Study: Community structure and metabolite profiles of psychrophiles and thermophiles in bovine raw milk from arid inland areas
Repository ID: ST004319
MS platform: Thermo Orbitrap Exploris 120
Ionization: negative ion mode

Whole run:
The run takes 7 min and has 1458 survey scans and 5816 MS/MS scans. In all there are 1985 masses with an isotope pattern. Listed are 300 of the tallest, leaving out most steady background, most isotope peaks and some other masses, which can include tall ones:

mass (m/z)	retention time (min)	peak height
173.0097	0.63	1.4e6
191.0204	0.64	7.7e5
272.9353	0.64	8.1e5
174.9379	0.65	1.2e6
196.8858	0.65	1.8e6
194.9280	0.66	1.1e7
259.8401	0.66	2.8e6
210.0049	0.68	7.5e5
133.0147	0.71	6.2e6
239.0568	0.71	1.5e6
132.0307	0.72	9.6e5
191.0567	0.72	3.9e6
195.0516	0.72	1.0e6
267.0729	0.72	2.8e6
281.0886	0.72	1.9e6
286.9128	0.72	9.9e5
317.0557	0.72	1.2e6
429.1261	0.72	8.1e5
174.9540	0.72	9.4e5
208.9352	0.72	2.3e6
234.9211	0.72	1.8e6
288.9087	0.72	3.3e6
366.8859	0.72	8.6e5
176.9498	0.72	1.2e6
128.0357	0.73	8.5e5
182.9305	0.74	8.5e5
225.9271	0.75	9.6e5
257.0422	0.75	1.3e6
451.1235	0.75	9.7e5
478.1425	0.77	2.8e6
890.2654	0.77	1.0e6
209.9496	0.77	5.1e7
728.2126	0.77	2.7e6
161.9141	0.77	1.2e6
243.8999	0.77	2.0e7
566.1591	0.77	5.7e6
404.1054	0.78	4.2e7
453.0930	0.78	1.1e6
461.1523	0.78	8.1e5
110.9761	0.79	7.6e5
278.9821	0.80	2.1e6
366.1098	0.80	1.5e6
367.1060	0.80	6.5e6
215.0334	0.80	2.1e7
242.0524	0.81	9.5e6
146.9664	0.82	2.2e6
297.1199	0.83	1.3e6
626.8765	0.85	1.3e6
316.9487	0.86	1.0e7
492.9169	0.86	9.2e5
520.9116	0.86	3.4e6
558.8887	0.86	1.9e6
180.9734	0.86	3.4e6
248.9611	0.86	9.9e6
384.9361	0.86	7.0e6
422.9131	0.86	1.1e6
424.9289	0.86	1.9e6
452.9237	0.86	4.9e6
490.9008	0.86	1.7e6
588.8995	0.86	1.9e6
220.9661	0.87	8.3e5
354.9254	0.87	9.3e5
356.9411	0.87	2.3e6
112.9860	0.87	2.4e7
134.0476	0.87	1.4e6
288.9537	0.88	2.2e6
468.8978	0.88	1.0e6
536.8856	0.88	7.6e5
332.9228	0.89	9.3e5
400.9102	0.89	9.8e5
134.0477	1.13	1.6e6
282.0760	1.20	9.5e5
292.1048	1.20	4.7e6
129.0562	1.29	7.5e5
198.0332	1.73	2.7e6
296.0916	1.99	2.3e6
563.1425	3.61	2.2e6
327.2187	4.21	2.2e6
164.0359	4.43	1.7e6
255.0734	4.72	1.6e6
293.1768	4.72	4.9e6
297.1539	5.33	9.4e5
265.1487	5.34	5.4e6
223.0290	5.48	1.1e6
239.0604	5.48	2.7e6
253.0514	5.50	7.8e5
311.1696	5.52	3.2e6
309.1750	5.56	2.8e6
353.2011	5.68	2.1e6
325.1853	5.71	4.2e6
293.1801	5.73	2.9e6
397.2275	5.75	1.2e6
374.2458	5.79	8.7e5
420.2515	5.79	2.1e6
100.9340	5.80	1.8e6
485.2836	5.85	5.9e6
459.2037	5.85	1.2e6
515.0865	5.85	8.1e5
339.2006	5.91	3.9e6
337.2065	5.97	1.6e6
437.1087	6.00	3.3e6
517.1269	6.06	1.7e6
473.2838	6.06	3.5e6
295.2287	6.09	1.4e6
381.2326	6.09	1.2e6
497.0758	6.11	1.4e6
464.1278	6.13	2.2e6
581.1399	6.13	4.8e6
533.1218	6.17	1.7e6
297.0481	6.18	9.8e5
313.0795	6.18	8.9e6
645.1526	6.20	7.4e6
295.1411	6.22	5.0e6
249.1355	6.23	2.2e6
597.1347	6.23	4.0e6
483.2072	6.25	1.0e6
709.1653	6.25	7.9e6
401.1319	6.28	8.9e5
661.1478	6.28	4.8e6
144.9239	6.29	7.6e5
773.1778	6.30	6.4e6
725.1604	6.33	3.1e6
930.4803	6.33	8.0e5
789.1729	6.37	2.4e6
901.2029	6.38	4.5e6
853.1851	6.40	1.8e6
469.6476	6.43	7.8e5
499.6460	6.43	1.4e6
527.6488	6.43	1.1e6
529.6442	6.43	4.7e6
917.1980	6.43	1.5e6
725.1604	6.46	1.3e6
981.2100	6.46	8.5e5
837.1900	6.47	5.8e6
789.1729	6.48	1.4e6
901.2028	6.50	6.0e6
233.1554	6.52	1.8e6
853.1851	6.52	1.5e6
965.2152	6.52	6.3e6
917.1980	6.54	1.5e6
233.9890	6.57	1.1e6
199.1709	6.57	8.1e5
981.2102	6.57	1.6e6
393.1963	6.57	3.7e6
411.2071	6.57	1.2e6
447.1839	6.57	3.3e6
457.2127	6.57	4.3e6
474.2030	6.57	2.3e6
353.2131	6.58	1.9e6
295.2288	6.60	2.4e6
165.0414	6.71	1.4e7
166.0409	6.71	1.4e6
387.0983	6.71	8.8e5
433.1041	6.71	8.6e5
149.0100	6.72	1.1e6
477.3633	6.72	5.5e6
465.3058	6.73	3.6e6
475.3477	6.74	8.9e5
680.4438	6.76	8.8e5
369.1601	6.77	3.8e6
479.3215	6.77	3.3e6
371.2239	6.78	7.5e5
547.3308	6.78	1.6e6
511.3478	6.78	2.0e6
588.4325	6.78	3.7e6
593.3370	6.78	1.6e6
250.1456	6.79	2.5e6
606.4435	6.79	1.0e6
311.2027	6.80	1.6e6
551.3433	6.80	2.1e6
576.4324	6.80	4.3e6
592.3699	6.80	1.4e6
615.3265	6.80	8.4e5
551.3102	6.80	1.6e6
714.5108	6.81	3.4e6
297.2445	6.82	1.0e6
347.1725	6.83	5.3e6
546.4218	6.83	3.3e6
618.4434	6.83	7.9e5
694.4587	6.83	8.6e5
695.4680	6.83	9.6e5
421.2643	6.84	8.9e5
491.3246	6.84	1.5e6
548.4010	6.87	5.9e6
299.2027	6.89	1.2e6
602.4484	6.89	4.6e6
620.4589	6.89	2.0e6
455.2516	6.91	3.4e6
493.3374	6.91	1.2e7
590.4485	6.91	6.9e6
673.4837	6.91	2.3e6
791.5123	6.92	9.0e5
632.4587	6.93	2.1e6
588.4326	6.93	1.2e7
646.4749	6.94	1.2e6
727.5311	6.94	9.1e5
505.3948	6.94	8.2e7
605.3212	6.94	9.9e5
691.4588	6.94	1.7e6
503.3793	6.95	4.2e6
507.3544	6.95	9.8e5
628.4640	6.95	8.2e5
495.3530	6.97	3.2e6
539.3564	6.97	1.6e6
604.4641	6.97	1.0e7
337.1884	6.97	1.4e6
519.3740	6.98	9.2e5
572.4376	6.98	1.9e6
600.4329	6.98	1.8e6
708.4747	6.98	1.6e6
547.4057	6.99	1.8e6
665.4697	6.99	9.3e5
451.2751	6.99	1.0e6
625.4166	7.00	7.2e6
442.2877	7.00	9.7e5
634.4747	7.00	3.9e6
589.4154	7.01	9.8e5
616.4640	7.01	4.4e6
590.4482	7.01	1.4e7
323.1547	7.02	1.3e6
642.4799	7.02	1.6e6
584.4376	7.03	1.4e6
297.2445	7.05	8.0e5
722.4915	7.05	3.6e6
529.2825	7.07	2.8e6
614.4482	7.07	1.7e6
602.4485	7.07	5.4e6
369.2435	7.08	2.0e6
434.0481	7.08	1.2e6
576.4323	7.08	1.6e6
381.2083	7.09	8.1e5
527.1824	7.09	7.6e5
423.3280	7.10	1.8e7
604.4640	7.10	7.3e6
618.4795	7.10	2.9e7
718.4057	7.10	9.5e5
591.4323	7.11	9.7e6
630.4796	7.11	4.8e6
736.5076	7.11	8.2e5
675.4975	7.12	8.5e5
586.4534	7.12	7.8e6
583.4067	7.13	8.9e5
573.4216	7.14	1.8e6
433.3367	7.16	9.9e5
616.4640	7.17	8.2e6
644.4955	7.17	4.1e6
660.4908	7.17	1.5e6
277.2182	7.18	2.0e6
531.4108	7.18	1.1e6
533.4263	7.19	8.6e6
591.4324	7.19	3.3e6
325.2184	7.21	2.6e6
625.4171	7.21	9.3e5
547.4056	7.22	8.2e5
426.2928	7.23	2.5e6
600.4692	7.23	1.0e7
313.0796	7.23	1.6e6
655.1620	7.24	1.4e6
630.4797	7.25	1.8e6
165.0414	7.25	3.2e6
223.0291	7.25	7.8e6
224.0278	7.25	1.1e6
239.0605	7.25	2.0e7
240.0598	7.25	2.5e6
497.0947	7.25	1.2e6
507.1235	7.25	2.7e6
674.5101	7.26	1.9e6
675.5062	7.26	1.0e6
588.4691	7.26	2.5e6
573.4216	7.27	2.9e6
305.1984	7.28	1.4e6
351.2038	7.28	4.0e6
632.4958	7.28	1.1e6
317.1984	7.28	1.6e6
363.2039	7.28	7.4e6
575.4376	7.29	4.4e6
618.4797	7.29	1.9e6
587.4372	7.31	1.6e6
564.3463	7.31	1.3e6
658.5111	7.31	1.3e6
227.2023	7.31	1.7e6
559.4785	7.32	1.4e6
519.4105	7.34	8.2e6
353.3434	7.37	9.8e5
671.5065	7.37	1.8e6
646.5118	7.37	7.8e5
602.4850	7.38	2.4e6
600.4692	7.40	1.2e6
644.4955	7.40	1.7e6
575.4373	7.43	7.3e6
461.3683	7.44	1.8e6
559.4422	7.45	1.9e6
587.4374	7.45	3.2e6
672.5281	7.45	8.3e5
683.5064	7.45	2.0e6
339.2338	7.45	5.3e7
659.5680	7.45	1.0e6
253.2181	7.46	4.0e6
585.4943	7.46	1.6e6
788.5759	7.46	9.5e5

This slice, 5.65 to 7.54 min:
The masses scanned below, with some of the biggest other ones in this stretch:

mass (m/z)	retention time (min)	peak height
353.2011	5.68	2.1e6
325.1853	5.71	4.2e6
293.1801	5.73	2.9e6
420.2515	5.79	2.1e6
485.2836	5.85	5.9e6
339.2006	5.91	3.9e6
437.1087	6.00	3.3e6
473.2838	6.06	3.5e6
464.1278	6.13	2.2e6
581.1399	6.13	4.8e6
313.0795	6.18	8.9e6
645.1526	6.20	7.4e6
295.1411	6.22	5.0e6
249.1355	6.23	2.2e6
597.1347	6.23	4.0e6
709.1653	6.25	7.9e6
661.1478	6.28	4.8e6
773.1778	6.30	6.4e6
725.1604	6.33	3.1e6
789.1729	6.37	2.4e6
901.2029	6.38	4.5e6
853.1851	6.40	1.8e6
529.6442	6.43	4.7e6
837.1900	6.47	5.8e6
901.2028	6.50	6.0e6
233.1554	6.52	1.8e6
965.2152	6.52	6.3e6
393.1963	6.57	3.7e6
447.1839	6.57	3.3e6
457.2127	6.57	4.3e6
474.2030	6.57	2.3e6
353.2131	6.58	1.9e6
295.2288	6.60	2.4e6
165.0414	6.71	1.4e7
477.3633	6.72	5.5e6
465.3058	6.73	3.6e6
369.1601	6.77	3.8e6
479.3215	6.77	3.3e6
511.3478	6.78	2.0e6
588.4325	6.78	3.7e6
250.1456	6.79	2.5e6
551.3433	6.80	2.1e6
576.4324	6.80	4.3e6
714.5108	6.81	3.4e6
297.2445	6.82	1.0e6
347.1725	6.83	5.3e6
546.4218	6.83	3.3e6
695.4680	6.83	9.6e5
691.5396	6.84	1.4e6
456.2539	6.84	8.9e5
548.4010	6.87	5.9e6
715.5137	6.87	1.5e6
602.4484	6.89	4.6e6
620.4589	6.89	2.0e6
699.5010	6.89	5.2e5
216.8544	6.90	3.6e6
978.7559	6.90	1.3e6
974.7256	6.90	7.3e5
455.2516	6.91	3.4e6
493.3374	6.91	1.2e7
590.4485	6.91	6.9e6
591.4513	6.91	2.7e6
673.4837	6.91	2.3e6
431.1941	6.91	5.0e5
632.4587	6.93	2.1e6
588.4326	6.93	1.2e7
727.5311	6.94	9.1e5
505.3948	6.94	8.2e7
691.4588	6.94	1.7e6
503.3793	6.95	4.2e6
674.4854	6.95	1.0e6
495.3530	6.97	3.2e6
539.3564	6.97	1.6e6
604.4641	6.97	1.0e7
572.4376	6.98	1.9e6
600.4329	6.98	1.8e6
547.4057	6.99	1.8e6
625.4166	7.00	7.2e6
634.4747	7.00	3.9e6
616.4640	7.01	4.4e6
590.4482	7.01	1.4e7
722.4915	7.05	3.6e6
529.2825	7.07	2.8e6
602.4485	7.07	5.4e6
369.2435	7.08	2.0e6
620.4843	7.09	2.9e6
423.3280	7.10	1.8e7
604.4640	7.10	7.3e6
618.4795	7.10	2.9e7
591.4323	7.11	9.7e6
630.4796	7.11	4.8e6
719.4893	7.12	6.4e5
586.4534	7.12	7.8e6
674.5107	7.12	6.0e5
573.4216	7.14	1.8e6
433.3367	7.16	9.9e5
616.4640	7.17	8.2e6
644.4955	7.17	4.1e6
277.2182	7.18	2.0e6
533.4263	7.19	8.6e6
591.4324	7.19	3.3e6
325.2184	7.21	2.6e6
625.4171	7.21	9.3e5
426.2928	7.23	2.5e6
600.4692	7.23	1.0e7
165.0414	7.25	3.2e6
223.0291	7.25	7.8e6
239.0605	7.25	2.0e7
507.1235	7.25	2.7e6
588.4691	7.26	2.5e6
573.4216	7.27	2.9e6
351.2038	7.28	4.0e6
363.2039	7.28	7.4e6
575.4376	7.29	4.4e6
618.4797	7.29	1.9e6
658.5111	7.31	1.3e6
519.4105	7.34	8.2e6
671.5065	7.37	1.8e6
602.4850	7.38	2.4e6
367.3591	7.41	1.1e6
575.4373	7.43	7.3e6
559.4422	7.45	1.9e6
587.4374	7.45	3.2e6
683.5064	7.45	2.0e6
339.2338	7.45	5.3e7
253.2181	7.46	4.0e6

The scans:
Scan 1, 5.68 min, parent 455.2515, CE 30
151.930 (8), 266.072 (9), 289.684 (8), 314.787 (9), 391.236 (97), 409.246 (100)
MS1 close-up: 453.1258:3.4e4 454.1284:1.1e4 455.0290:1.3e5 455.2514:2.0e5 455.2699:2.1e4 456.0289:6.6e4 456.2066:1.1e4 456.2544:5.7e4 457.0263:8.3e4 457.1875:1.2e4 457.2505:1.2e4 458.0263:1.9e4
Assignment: Neutral losses: CH2O2 to 409.246, CH2O2 + H2O to 391.236. Ranked ion formulas (unconfirmed): C20H39O11- 0.88. Assuming C20H39O11-: fragments: 409.246 C19H37O9-, 391.236 C19H35O8-. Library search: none. The spectrum may be mixed.

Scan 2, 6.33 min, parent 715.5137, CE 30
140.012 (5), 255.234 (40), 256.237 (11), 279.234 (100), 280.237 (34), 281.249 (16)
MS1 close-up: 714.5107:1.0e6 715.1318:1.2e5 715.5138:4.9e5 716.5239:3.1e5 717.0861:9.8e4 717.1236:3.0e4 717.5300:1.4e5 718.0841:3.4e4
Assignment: Lipid PE 34:2 (C39H74NO8P, [M-H]-); chains and positions are not fixed. The selected precursor is its M+1 isotope peak. Confidence 0.93.

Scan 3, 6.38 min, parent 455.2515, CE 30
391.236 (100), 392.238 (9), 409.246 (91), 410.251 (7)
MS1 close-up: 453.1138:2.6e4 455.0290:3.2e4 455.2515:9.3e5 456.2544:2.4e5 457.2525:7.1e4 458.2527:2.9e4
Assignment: Neutral losses: CH2O2 to 409.246, CH2O2 + H2O to 391.236. Ranked ion formulas (unconfirmed): C23H40N2O3PS- 0.11. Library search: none.

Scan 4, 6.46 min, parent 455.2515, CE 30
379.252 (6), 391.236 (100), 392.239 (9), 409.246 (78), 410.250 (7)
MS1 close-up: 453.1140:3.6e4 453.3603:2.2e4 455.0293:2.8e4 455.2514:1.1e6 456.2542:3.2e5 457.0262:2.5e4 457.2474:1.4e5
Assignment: Neutral losses: CH2O2 to 409.246, CH2O2 + H2O to 391.236. No formula scored well. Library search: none.

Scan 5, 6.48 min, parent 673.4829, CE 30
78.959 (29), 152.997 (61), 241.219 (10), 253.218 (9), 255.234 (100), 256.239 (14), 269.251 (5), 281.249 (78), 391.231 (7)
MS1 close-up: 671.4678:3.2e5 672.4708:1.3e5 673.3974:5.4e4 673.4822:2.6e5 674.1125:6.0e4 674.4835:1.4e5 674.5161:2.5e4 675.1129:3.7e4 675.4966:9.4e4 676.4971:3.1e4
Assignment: Lipid: PA 16:0_18:1 (C37H71O8P, [M-H]-).
Assigned peaks: m/z 281.249 C18H33O2- | m/z 255.234 C16H31O2- | m/z 253.218 C16H29O2- | m/z 241.219 C15H29O2- | m/z 152.997 C3H6O5P- | m/z 78.959 O3P-

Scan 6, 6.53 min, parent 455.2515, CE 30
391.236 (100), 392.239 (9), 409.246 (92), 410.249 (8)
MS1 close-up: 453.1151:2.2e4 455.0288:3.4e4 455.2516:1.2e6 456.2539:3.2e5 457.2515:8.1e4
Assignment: Neutral losses: CH2O2 to 409.246, CH2O2 + H2O to 391.236. No formula scored well. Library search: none.

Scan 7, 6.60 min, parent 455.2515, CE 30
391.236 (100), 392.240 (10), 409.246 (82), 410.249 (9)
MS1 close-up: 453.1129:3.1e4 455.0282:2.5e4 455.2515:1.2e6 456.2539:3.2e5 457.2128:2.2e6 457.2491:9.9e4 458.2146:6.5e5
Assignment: Neutral losses: CH2O2 to 409.246, CH2O2 + H2O to 391.236. No formula scored well. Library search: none.

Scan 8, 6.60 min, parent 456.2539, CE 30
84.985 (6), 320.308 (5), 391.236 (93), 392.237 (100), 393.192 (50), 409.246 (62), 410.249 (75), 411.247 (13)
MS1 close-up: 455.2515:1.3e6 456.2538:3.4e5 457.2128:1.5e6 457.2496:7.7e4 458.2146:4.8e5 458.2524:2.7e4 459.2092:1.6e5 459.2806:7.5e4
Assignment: Neutral losses: CH2O2 to 410.249, CH2O2 + H2O to 392.237. No formula scored well. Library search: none.

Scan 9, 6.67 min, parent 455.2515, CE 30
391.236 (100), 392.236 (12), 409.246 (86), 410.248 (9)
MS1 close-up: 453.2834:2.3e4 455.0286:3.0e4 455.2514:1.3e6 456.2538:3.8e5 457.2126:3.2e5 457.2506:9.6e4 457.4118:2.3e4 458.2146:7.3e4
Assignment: Neutral losses: CH2O2 to 409.246, CH2O2 + H2O to 391.236. Ranked ion formulas (unconfirmed): C23H40N2O3PS- 0.14. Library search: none.

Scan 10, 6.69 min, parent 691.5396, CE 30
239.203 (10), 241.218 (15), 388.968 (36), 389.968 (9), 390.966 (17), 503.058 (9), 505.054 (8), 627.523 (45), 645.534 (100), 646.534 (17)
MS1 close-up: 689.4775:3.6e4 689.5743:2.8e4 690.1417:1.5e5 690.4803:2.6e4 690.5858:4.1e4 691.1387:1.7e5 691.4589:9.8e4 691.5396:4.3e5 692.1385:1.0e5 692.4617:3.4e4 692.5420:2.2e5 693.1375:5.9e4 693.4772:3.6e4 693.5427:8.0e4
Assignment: Likely inorganic or metal-containing ion. Confidence 0.80.

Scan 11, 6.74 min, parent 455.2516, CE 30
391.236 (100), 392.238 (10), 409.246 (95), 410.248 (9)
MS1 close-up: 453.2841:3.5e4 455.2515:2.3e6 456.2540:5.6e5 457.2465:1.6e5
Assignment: Neutral losses: CH2O2 to 409.246, CH2O2 + H2O to 391.236. Ranked ion formulas (unconfirmed): C23H40N2O3PS- 0.15. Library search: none.

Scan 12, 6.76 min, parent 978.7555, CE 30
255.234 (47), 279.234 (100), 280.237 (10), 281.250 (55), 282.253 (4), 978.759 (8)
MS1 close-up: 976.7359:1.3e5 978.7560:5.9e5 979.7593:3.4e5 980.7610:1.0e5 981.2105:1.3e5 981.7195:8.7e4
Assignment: Ion C57H105NO9P-, likely [M-H]- of C57H106NO9P; structure open. Confidence 0.99. Class: Glycerophospholipids.
Assigned peaks: m/z 978.759 C57H105NO9P- precursor | m/z 281.250 C18H33O2- | m/z 279.234 C18H31O2- | m/z 255.234 C16H31O2-
Ranked candidates for C57H106NO9P [M-H]-: CCCCCC=CCC=CCCCCCCCC(=O)OC(COC(=O)CCCCCCCCCCCCCCC)COP(=O)(O)OCCNC(=O)CCCCCCCCCC=CCCCCCC, p=0.19 | other, p=0.81

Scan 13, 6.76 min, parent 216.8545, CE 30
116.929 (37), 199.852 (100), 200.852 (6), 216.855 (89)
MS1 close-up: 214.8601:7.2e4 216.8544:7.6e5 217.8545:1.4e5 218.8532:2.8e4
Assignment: Likely inorganic or metal-containing ion. Confidence 0.80.

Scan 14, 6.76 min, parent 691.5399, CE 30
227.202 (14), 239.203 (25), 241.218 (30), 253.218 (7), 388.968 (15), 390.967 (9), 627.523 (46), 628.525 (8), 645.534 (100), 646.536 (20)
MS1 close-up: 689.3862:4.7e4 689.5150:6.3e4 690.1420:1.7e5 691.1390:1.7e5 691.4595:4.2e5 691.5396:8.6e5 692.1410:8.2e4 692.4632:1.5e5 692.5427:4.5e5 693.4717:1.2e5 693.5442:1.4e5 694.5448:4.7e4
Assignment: Likely inorganic or metal-containing ion. Confidence 0.80.

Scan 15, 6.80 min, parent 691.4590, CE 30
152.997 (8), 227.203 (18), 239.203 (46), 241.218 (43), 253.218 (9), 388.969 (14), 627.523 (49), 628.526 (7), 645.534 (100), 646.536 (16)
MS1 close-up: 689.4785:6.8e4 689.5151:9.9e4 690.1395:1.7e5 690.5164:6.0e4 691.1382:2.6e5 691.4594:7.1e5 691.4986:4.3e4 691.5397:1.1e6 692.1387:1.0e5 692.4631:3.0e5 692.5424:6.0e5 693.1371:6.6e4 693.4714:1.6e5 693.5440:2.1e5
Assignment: Ion formula C36H68O10P-; adduct and structure open. Much of the strong signal is not assigned to this ion. The spectrum may be mixed.

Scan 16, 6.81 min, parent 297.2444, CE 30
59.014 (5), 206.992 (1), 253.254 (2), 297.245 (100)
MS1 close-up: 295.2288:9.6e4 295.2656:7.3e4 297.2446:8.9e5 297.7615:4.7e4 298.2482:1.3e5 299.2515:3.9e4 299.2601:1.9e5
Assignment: Ion formula C18H33O3-; adduct and structure open. Confidence 0.99.
Assigned peaks: m/z 297.245 C18H33O3- precursor | m/z 253.254 C17H33O- (loss of CO2) | m/z 59.014 C2H3O2-

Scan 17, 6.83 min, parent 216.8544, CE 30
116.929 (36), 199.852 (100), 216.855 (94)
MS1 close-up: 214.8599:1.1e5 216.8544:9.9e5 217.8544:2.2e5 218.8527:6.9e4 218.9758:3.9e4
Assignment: Likely inorganic or metal-containing ion. Confidence 0.80.

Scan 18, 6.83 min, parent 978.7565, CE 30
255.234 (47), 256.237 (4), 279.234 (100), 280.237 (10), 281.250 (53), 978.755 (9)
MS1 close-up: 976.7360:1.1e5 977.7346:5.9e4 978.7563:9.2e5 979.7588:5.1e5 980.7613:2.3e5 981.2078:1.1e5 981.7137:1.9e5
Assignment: Ion C57H105NO9P-, likely [M-H]- of C57H106NO9P; structure open. Confidence 0.99. Class: Glycerophospholipids.
Assigned peaks: m/z 978.755 C57H105NO9P- precursor | m/z 281.250 C18H33O2- | m/z 279.234 C18H31O2- | m/z 255.234 C16H31O2-
Ranked candidates for C57H106NO9P [M-H]-: CCCCCC=CCC=CCCCCCCCC(=O)OC(COC(=O)CCCCCCCCCCCCCCC)COP(=O)(O)OCCNC(=O)CCCCCCCCCC=CCCCCCC, p=0.19 | other, p=0.81

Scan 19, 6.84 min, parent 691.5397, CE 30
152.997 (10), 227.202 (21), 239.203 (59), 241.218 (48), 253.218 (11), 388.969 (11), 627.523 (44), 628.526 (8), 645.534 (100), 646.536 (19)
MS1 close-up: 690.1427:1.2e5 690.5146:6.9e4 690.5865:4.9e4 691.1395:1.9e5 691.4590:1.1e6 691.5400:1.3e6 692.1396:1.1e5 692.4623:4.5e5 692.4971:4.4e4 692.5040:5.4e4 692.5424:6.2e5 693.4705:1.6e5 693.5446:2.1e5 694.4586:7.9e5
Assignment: Likely inorganic or metal-containing ion. Confidence 0.80. The spectrum may be mixed.

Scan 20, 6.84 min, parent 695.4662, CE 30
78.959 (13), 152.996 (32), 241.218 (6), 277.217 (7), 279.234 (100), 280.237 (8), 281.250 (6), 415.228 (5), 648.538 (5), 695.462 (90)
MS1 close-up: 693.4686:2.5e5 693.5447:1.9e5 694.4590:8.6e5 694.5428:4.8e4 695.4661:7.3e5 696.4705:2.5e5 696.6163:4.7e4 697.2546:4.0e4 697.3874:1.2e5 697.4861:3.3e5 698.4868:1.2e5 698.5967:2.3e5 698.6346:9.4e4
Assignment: This mass peaks at the same time as that of scan 5, and the two masses fit one molecule, C37H71O8P, as [M-H]- there and [M+Na-2H]- here. Lipid PA 34:1 (C37H71O8P, [M+Na-2H]-); chains and positions are not fixed. Another ion of the same compound would help confirm this. Confidence 0.90.
Assigned peaks: m/z 695.462 C37H69NaO8P- precursor | m/z 415.228 C21H36O6P- | m/z 281.250 C18H33O2- | m/z 279.234 C18H31O2- | m/z 277.217 C18H29O2- | m/z 241.218 C15H29O2- | m/z 78.959 O3P-

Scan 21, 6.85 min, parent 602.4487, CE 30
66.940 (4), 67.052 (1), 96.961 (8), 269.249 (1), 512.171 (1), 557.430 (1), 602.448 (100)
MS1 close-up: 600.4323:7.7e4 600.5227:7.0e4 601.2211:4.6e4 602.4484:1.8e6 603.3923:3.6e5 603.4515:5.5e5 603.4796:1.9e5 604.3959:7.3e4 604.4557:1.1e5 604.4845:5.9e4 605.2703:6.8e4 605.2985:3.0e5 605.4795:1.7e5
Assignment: Tentative composition C33H64NO6S-. Confidence 0.68.
Assigned peaks: m/z 602.448 C33H64NO6S- precursor | m/z 269.249 C17H33O2- | m/z 96.961 HO4S-
Ranked candidates for C33H65NO6S [M-H]-: CCCCCCCCCCCC=CC(O)C(CS(=O)(=O)O)NC(=O)C(O)CCCCCCCCCCCCCCC, p=0.12 | CCCCCCCCCCCCCCCCC=CC(O)C(CS(=O)(=O)O)NC(=O)C(O)CCCCCCCCCC, p=0.03 | CCCCCCCCCCC=CC(O)C(CS(=O)(=O)O)NC(=O)C(O)CCCCCCCCCCCCCCCC, p=0.03 | other, p=0.82

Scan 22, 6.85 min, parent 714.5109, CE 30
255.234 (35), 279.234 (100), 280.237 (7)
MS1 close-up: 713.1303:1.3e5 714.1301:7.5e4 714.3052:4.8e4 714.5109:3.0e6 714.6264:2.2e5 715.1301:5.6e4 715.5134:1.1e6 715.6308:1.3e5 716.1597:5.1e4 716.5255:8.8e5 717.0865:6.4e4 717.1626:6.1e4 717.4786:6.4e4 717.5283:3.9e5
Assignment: [M-H]- of PE 16:0_18:2, C39H74NO8P (rule-based lipid annotation).
Assigned peaks: m/z 279.234 C18H31O2- | m/z 255.234 C16H31O2-

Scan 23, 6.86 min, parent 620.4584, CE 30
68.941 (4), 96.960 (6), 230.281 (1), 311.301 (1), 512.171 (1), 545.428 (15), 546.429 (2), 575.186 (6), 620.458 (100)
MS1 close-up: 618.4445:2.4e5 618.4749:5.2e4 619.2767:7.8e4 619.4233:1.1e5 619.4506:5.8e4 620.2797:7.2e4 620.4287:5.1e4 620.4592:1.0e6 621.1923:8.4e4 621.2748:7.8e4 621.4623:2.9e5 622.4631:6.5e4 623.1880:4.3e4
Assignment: Tentative composition C33H66NO7S-. Another ion of the same compound would help confirm this. Confidence 0.77.
Assigned peaks: m/z 620.458 C33H66NO7S- precursor | m/z 545.428 C31H61O5S- (loss of C2H5NO2) | m/z 96.960 HO4S-

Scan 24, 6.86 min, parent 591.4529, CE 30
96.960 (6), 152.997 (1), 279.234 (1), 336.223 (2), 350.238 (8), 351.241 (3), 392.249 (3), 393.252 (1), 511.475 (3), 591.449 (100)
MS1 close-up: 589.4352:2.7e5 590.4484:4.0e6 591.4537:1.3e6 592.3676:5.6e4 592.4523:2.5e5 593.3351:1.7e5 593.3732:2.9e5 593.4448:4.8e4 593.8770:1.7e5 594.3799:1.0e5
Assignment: Tentative composition C32H64NO6S-. The selected precursor is its M+1 isotope peak. Confidence 0.86.

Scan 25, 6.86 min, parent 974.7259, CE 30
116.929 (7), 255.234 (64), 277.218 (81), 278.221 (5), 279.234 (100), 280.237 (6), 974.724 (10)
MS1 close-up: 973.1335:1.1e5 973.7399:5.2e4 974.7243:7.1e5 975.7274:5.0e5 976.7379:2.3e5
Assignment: Ion C57H101NO9P-, likely [M-H]- of C57H102NO9P; structure open. Confidence 0.97. Class: Glycerophospholipids.
Assigned peaks: m/z 974.724 C57H101NO9P- precursor | m/z 279.234 C18H31O2- | m/z 277.218 C18H29O2- | m/z 255.234 C16H31O2-

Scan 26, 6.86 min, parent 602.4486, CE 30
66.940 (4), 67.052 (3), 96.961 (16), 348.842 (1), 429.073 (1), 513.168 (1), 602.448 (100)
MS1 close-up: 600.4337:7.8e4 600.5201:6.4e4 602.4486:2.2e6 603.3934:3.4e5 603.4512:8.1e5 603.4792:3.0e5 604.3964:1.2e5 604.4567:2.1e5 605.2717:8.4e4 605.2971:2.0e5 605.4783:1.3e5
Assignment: Tentative composition C33H64NO6S-. Confidence 0.68.
Assigned peaks: m/z 602.448 C33H64NO6S- precursor | m/z 96.961 HO4S-
Ranked candidates for C33H65NO6S [M-H]-: CCCCCCCCCCCC=CC(O)C(CS(=O)(=O)O)NC(=O)C(O)CCCCCCCCCCCCCCC, p=0.12 | CCCCCCCCCCCCCCCCC=CC(O)C(CS(=O)(=O)O)NC(=O)C(O)CCCCCCCCCC, p=0.03 | CCCCCCCCCCC=CC(O)C(CS(=O)(=O)O)NC(=O)C(O)CCCCCCCCCCCCCCCC, p=0.03 | other, p=0.82

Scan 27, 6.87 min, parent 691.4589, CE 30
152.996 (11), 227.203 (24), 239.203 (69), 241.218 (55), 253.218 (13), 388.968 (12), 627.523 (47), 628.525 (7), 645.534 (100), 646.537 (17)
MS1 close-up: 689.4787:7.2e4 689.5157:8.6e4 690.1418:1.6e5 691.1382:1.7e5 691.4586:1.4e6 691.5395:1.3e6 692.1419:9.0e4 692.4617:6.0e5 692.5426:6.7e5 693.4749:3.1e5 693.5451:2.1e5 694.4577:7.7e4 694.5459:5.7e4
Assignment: Ion formula C36H68O10P-; adduct and structure open. Much of the strong signal is not assigned to this ion. The spectrum may be mixed.

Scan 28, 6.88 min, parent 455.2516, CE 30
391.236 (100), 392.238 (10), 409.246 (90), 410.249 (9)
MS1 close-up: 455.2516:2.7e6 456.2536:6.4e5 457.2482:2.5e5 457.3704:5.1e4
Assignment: Neutral losses: CH2O2 to 409.246, CH2O2 + H2O to 391.236. Ranked ion formulas (unconfirmed): C23H40N2O3PS- 0.12. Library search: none.

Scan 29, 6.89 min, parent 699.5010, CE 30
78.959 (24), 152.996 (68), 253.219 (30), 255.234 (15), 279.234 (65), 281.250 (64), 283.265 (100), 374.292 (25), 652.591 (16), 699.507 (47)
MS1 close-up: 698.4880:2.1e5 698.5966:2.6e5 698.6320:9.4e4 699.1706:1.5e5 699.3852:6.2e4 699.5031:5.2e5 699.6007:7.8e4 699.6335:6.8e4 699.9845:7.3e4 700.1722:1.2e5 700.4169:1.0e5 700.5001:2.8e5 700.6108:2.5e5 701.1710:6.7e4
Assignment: No formula scored well. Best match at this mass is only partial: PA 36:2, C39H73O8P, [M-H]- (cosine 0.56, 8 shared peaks). The spectrum may be mixed.

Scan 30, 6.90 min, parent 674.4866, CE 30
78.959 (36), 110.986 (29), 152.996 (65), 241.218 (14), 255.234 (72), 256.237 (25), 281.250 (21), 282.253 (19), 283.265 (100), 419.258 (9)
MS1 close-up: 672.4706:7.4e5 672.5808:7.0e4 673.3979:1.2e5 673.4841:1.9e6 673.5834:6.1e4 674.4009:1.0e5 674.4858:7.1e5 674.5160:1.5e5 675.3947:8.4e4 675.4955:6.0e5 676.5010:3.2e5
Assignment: Lipid PA 34:1 (C37H71O8P, [M-H]-); chains and positions are not fixed. The selected precursor is its M+1 isotope peak. Confidence 0.91.

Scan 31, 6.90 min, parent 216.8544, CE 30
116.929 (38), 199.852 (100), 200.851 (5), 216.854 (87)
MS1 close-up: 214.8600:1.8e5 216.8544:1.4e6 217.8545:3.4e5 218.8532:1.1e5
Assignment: Likely inorganic or metal-containing ion. Confidence 0.80.

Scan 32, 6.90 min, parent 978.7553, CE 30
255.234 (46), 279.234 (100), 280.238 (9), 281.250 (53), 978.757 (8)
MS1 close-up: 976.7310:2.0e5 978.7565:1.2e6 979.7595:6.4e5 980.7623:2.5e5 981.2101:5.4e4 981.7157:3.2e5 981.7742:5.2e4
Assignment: Ion C57H105NO9P-, likely [M-H]- of C57H106NO9P; structure open. Confidence 0.99. Class: Glycerophospholipids.
Assigned peaks: m/z 978.757 C57H105NO9P- precursor | m/z 281.250 C18H33O2- | m/z 279.234 C18H31O2- | m/z 255.234 C16H31O2-
Ranked candidates for C57H106NO9P [M-H]-: CCCCCC=CCC=CCCCCCCCC(=O)OC(COC(=O)CCCCCCCCCCCCCCC)COP(=O)(O)OCCNC(=O)CCCCCCCCCC=CCCCCCC, p=0.19 | other, p=0.81

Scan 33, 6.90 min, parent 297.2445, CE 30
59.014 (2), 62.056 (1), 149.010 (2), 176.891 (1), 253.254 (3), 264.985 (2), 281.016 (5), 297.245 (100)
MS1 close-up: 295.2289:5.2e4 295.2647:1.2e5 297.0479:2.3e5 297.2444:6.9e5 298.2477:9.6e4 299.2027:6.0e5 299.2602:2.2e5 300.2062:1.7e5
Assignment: Ion formula C18H33O3-; adduct and structure open.

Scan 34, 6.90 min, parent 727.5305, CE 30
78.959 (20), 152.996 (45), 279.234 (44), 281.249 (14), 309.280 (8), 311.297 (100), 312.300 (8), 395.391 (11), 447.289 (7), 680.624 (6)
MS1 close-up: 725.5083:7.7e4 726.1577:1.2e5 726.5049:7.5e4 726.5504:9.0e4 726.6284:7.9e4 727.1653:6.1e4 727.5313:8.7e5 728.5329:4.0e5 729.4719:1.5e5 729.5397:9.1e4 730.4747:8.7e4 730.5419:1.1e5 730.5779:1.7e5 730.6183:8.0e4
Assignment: Lipid: PA 18:2_20:0 (C41H77O8P, [M-H]-).
Assigned peaks: m/z 447.289 C23H44O6P- | m/z 395.391 C26H51O2- | m/z 311.297 C20H39O2- | m/z 309.280 C20H37O2- | m/z 281.249 C18H33O2- | m/z 279.234 C18H31O2- | m/z 152.996 C3H6O5P- | m/z 78.959 O3P-

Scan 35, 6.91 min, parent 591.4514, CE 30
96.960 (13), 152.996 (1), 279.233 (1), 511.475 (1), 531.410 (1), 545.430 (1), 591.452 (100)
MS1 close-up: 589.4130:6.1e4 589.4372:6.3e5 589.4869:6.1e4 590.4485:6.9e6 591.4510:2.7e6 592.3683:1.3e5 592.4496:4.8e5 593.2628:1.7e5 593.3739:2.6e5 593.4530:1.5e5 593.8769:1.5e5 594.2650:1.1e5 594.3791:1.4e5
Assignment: Ion formula C32H64NO6S-; adduct and structure open. The selected precursor is its M+1 isotope peak. Confidence 0.90.

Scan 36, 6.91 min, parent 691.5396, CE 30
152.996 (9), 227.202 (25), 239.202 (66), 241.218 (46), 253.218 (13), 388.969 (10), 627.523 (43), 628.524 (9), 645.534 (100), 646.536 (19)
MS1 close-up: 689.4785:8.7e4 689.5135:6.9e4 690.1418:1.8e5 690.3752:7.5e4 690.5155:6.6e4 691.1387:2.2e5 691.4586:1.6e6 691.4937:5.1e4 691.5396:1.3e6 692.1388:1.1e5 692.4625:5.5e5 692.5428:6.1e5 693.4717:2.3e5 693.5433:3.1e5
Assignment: Likely inorganic or metal-containing ion. Confidence 0.80. The spectrum may be mixed.

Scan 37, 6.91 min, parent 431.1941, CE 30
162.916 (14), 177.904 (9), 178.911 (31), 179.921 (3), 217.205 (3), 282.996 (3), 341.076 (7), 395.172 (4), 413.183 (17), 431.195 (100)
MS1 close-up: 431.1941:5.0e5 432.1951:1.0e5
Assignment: Neutral losses: H2O to 413.183, 2 H2O to 395.172. No formula scored well. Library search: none.

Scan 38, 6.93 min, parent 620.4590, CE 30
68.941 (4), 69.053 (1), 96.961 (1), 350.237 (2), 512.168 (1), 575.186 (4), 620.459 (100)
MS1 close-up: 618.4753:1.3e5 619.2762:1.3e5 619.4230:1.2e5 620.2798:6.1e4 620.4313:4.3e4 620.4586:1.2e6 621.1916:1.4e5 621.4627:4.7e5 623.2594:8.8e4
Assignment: Tentative composition C33H66NO7S-. Another ion of the same compound would help confirm this.

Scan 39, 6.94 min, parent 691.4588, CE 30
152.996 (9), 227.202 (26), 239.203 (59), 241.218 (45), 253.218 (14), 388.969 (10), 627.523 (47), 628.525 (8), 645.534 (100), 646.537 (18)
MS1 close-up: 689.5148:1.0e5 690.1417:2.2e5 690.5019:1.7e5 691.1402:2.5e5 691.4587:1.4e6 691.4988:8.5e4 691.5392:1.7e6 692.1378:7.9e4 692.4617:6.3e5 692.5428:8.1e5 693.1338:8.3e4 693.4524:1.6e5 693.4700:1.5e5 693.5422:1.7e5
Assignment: Ion formula C36H68O10P-; adduct and structure open. Much of the strong signal is not assigned to this ion. The spectrum may be mixed.

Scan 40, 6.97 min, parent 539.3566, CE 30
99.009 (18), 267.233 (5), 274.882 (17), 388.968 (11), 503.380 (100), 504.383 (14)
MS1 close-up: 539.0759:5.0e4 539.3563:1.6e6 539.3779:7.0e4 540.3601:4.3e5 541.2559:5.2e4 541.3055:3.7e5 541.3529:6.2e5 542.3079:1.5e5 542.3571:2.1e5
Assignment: Neutral losses: HCl to 503.380. Ranked ion formulas (unconfirmed): C28H56ClO5S- 0.10. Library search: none.

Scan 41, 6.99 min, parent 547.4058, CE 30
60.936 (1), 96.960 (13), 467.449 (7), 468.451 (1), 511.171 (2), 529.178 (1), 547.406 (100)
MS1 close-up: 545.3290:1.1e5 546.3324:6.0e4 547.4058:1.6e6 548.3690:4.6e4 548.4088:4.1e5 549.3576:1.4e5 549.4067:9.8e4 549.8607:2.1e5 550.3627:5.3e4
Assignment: Tentative composition C30H59O6S-. Confidence 0.81.
Assigned peaks: m/z 547.406 C30H59O6S- precursor | m/z 467.449 C30H59O3- (loss of SO3) | m/z 96.960 HO4S-
Ranked candidates for C30H60O6S [M-H]-: 2-dodecyl-18-sulfooxyoctadecanoic acid, CCCCCCCCCCCCC(CCCCCCCCCCCCCCCCOS(=O)(=O)O)C(=O)O, p=0.11 | hexadecyl 3-methyl-2-sulfooxytridecanoate, CCCCCCCCCCCCCCCCOC(=O)C(OS(=O)(=O)O)C(C)CCCCCCCCCC, p=0.03 | other, p=0.86

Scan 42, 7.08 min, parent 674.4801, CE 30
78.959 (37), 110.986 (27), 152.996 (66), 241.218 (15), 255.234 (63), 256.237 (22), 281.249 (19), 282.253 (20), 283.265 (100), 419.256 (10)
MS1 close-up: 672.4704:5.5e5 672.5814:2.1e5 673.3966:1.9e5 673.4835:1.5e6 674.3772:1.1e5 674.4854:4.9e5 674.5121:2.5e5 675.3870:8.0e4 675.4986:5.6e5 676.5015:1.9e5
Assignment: Ranked ion formulas (unconfirmed): C36H69NO8P- 0.82. If right, neutral C36H70NO8P, [M-H]-. Assuming C36H69NO8P-: assigned ions: 283.265 C18H35O2-, 281.249 C18H33O2-, 255.234 C16H31O2-, 241.218 C15H29O2-, 152.996 C3H6O5P-, 110.986 CH4O4P-, 78.959 O3P-. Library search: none.

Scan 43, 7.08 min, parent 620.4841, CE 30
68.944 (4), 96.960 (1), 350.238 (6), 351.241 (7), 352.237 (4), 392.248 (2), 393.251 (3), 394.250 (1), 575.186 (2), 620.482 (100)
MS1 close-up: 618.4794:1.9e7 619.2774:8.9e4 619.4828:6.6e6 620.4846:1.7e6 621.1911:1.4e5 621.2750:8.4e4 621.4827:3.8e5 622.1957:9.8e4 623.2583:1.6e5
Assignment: Ion formula C34H68NO6S-; adduct and structure open. The selected precursor is its M+2 isotope peak.

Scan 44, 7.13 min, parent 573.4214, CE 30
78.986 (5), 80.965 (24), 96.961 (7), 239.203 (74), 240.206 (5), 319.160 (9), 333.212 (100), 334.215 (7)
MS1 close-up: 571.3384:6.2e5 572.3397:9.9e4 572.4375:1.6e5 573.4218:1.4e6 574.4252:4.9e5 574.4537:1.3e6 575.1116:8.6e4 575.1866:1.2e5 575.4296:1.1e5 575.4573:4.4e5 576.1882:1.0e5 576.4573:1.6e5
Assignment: Ranked ion formulas (unconfirmed): C32H61O6S- 0.85. If right, neutral C32H62O6S, [M-H]-. Assuming C32H61O6S-: peaks explained: 333.212 C17H33O4S-, 319.160 C15H27O5S-, 239.203 C15H27O2-, 96.961 HO4S-, 80.965 HO3S-, 78.986 CH3O2S-. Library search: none.

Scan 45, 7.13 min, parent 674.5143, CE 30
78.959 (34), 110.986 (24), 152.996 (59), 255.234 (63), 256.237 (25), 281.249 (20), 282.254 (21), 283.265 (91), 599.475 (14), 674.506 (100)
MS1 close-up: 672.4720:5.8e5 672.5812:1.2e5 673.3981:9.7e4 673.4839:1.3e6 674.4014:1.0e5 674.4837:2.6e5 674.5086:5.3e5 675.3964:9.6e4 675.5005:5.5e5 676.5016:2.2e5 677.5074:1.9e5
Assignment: Ranked ion formulas (unconfirmed): C37H73NO7P- 0.89. If right, neutral C37H74NO7P, [M-H]-. Assuming C37H73NO7P-: assigned ions: 283.265 C18H35O2-, 281.249 C18H33O2-, 255.234 C16H31O2-, 152.996 C3H6O5P-, 110.986 CH4O4P-, 78.959 O3P-. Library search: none.

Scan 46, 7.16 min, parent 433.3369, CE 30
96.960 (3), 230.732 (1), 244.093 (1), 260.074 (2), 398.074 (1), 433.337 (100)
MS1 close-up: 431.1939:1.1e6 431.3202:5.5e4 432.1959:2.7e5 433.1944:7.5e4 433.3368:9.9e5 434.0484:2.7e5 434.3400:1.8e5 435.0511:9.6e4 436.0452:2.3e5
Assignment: Tentative composition C24H49O4S-.

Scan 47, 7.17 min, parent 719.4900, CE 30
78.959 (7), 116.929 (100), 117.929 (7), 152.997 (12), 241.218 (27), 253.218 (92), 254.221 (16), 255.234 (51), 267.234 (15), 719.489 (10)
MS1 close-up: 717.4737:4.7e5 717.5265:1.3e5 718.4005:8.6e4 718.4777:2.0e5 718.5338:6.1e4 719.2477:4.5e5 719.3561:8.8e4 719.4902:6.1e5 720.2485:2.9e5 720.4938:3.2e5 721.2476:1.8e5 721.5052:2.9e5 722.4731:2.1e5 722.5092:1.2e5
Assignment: Ion formula C38H72O10P-; adduct and structure open. Confidence 1.00. The spectrum may be mixed.
Assigned peaks: m/z 719.489 C38H72O10P- precursor | m/z 267.234 C17H31O2- | m/z 255.234 C16H31O2- | m/z 253.218 C16H29O2- | m/z 241.218 C15H29O2- | m/z 152.997 C3H6O5P- | m/z 78.959 O3P-

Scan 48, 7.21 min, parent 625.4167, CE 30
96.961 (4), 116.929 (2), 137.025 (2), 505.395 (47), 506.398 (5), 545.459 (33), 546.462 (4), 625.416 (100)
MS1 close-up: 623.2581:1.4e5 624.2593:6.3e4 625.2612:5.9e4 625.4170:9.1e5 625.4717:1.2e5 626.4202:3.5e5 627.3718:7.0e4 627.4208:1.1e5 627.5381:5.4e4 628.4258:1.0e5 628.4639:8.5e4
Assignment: Neutral losses: SO3 to 545.459. Ranked ion formulas (unconfirmed): C35H61O7S- 0.09. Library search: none.

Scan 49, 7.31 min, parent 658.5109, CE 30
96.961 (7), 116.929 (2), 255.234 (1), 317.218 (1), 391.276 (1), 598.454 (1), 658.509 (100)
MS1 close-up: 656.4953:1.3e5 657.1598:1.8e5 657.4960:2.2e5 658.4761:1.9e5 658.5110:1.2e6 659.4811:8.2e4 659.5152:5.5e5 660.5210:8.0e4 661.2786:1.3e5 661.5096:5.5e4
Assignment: Ranked ion formulas (unconfirmed): C37H72NO6S- 0.65. Assuming C37H72NO6S-: assigned ions: 598.454 C34H64NO5S-, 317.218 C17H33O3S-, 255.234 C16H31O2-, 96.961 HO4S-. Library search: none.

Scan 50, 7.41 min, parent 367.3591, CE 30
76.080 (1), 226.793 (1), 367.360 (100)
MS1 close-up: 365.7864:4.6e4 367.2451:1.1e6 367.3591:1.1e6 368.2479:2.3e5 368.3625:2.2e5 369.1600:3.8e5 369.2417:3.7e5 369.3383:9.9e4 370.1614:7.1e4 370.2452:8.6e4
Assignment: Tentative composition C24H47O2-. A better scan would help confirm this. The spectrum may be mixed.

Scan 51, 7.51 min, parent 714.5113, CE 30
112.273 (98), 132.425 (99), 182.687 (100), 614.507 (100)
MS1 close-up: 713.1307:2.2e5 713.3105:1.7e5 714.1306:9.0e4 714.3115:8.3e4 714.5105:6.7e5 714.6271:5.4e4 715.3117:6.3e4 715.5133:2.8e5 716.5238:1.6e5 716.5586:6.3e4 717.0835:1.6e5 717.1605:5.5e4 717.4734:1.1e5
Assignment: Ion formula C39H73NO8P-; adduct and structure open. A better scan would help confirm this. Much of the strong signal is not assigned to this ion.

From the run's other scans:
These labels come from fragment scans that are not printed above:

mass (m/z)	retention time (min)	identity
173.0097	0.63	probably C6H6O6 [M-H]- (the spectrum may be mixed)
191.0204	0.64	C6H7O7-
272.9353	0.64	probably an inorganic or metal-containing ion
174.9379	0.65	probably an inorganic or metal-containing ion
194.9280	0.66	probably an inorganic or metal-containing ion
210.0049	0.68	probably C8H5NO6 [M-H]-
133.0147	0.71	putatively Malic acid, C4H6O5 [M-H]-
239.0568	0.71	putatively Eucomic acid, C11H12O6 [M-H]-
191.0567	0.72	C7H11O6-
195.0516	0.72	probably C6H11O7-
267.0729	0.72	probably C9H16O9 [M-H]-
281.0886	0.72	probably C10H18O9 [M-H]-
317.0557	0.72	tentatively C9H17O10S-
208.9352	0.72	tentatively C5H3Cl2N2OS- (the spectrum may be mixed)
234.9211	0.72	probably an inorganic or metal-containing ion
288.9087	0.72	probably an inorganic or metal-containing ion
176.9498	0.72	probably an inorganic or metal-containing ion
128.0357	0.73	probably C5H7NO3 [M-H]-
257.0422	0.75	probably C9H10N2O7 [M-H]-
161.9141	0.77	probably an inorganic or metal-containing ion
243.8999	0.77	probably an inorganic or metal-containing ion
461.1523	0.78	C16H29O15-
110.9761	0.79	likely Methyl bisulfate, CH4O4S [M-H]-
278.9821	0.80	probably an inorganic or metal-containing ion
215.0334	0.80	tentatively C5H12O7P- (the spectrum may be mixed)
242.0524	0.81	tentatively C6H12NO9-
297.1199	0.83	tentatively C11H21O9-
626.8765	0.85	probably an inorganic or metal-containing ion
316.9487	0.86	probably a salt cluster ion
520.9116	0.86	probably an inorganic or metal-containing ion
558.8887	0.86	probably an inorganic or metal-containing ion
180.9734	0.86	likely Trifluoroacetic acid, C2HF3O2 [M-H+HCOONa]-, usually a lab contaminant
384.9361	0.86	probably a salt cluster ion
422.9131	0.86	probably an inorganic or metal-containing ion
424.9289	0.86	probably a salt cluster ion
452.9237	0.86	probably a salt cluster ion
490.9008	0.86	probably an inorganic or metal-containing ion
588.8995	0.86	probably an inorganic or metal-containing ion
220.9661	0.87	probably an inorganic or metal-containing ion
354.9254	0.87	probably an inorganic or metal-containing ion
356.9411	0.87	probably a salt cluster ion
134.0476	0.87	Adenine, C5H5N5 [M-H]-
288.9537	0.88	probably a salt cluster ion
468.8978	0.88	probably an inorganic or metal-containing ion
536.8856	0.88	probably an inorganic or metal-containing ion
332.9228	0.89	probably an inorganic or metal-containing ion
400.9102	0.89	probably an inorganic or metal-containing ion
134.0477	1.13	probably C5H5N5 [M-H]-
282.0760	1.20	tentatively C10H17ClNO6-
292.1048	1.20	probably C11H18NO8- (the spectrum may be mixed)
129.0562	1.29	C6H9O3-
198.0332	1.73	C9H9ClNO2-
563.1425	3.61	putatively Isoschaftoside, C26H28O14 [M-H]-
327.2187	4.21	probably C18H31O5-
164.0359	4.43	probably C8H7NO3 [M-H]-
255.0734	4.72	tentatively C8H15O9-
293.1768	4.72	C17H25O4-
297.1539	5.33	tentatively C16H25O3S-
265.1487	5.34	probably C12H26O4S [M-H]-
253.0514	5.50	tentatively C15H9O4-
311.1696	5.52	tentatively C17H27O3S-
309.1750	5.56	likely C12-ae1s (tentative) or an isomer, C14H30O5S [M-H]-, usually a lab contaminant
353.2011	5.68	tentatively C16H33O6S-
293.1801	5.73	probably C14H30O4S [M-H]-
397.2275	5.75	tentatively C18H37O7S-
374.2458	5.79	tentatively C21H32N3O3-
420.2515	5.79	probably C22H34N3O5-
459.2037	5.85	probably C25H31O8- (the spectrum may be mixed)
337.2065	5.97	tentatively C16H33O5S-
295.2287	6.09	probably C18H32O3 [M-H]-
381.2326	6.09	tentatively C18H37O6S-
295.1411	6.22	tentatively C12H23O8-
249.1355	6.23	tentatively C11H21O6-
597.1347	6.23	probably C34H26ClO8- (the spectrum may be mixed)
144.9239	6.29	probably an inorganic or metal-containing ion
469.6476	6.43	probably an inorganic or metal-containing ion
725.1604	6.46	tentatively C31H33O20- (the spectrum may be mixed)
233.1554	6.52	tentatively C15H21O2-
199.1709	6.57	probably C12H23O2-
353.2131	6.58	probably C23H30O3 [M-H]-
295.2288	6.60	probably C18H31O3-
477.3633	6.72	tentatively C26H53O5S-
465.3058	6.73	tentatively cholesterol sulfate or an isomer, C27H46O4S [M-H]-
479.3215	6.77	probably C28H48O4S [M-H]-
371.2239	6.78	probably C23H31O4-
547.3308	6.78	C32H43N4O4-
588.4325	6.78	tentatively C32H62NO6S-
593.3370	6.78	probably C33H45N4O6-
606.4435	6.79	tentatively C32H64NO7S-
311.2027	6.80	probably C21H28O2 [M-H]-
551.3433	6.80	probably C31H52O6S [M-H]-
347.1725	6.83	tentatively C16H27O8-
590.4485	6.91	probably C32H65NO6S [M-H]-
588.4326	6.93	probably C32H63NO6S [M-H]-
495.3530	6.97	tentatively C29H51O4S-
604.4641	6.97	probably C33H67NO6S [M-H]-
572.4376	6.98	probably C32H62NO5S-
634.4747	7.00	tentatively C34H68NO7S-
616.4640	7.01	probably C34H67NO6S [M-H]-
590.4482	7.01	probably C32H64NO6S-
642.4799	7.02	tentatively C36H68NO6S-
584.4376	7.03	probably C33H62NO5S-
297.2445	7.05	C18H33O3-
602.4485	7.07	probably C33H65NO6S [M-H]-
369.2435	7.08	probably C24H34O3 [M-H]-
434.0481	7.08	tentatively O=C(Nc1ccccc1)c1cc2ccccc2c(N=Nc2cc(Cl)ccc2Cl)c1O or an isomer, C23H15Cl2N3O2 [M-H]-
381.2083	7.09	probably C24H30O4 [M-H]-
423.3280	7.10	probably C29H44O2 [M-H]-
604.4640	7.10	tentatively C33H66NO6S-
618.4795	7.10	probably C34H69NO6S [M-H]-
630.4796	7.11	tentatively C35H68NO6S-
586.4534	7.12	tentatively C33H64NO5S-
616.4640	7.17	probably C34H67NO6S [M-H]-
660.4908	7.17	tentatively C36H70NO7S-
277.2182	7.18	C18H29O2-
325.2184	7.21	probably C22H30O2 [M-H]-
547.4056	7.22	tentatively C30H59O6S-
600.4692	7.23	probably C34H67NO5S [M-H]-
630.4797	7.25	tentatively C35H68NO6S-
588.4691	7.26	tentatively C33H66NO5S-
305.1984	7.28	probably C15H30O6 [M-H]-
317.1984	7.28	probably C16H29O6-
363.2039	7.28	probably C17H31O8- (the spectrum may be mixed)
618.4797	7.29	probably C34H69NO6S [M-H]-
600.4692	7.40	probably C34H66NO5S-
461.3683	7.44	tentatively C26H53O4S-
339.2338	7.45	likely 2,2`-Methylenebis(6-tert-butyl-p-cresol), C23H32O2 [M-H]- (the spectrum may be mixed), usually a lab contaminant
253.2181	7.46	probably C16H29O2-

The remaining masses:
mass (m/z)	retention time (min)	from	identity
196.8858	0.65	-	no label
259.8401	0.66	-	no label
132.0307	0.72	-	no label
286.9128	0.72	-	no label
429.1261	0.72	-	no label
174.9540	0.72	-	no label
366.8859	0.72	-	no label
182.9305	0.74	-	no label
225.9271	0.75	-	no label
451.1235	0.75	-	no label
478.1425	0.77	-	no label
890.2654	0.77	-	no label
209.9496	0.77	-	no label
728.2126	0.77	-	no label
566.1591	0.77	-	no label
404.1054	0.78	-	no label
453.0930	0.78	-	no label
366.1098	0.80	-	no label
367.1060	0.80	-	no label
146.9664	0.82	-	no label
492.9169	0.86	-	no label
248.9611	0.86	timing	probably [2M+Na-2H]- of the molecule that gives 180.9734 (likely Trifluoroacetic acid), usually a lab contaminant
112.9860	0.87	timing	probably [M-H]- of the molecule that gives 180.9734 (likely Trifluoroacetic acid), usually a lab contaminant
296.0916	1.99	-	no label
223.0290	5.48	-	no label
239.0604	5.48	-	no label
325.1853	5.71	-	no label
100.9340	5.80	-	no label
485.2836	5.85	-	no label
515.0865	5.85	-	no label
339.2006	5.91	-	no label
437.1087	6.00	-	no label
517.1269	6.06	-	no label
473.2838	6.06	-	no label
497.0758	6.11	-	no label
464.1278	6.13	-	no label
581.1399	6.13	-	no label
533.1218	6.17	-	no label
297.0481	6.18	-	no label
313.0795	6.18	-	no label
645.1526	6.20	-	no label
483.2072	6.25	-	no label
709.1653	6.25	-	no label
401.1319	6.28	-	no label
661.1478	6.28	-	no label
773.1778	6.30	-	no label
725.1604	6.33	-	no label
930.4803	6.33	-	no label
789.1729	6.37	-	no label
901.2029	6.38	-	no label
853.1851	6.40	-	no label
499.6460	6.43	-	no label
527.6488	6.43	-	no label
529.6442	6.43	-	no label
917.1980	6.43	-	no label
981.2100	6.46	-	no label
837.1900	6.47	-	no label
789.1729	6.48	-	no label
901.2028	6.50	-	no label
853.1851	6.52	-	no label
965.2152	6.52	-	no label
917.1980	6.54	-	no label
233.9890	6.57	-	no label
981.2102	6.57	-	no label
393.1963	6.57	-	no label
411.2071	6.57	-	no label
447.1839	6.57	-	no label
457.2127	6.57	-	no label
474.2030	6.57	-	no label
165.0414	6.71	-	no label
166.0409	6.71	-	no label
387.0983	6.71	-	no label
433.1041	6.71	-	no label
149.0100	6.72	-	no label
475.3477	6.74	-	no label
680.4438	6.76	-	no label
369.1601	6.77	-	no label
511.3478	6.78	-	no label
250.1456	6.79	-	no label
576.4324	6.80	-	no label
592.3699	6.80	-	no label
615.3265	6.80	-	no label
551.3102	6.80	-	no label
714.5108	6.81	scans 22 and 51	PE 16:0_18:2, C39H74NO8P [M-H]-
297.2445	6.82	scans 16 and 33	C18H33O3-
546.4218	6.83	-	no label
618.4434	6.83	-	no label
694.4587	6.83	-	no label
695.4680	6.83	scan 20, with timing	probably [M+Na-2H]- of the molecule that gives 673.4837 (PA 16:0_18:1)
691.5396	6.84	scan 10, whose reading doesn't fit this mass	no label
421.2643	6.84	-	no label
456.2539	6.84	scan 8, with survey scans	probably an isotope peak of 455.2516
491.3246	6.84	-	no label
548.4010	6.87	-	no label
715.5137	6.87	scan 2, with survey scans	probably an isotope peak of 714.5108
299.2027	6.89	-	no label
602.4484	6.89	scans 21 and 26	tentatively C33H64NO6S-
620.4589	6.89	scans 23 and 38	tentatively C33H66NO7S-
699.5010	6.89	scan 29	no label
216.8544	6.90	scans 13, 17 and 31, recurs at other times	probably an inorganic or metal-containing ion (perhaps background, or a peak's tail)
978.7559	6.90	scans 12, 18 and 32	probably C57H106NO9P [M-H]-
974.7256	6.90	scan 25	probably C57H102NO9P [M-H]-
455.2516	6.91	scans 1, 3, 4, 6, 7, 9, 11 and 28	no label
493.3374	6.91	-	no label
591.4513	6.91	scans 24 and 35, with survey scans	probably an isotope peak of 590.4485
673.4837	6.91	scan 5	PA 16:0_18:1, C37H71O8P [M-H]-
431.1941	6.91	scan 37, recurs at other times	no label (perhaps background, or a peak's tail)
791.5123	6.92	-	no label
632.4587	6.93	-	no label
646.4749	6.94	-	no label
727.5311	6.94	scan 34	PA 18:2_20:0, C41H77O8P [M-H]-
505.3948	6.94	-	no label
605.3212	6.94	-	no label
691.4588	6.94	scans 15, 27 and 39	probably C36H68O10P- (the spectrum may be mixed)
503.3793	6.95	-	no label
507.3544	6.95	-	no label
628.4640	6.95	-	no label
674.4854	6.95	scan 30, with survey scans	probably an isotope peak of 673.4837
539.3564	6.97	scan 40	no label
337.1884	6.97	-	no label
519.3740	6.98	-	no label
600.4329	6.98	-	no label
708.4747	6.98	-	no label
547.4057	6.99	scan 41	tentatively C30H59O6S-
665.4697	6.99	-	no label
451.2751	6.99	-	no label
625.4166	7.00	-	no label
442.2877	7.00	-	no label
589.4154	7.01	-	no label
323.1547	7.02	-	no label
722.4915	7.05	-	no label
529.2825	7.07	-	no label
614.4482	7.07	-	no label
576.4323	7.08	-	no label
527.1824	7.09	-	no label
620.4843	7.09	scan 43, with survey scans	probably an isotope peak of 618.4795
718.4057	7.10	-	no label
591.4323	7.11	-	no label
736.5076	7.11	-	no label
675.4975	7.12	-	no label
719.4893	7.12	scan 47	C38H72O10P- (the spectrum may be mixed)
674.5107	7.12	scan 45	no label
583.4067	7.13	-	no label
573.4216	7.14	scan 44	no label
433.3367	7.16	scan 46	tentatively C24H49O4S-
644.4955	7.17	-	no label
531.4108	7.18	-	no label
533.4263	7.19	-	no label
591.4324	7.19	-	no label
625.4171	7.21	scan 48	no label
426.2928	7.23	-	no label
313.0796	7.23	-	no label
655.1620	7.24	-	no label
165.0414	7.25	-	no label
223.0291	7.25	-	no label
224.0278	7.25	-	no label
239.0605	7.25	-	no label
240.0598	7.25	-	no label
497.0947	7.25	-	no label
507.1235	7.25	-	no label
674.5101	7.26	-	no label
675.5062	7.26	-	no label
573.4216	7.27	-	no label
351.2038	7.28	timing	probably [M+HCOO]- of the molecule that gives 305.1984 (C15H30O6)
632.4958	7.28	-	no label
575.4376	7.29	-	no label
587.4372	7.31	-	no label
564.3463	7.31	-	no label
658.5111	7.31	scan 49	no label
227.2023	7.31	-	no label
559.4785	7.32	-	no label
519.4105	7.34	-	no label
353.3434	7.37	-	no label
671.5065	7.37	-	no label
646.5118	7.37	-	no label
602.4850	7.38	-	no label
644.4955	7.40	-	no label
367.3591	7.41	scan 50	tentatively C24H47O2- (the spectrum may be mixed)
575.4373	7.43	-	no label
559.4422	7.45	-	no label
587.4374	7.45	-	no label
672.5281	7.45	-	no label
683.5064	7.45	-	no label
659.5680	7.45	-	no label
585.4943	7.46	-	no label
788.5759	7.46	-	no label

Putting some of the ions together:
- At 0.86 min, 3 masses probably come from one molecule, likely Trifluoroacetic acid (C2HF3O2), usually a lab contaminant: 180.9734 [M-H+HCOONa]-, 112.9860 [M-H]- and 248.9611 [2M+Na-2H]-.
- At 6.91 min, 2 masses probably come from one molecule, PA 16:0_18:1 (C37H71O8P): 673.4837 [M-H]- and 695.4680 [M+Na-2H]-.
- At 7.28 min, 2 masses probably come from one molecule, C15H30O6: 305.1984 [M-H]- and 351.2038 [M+HCOO]-.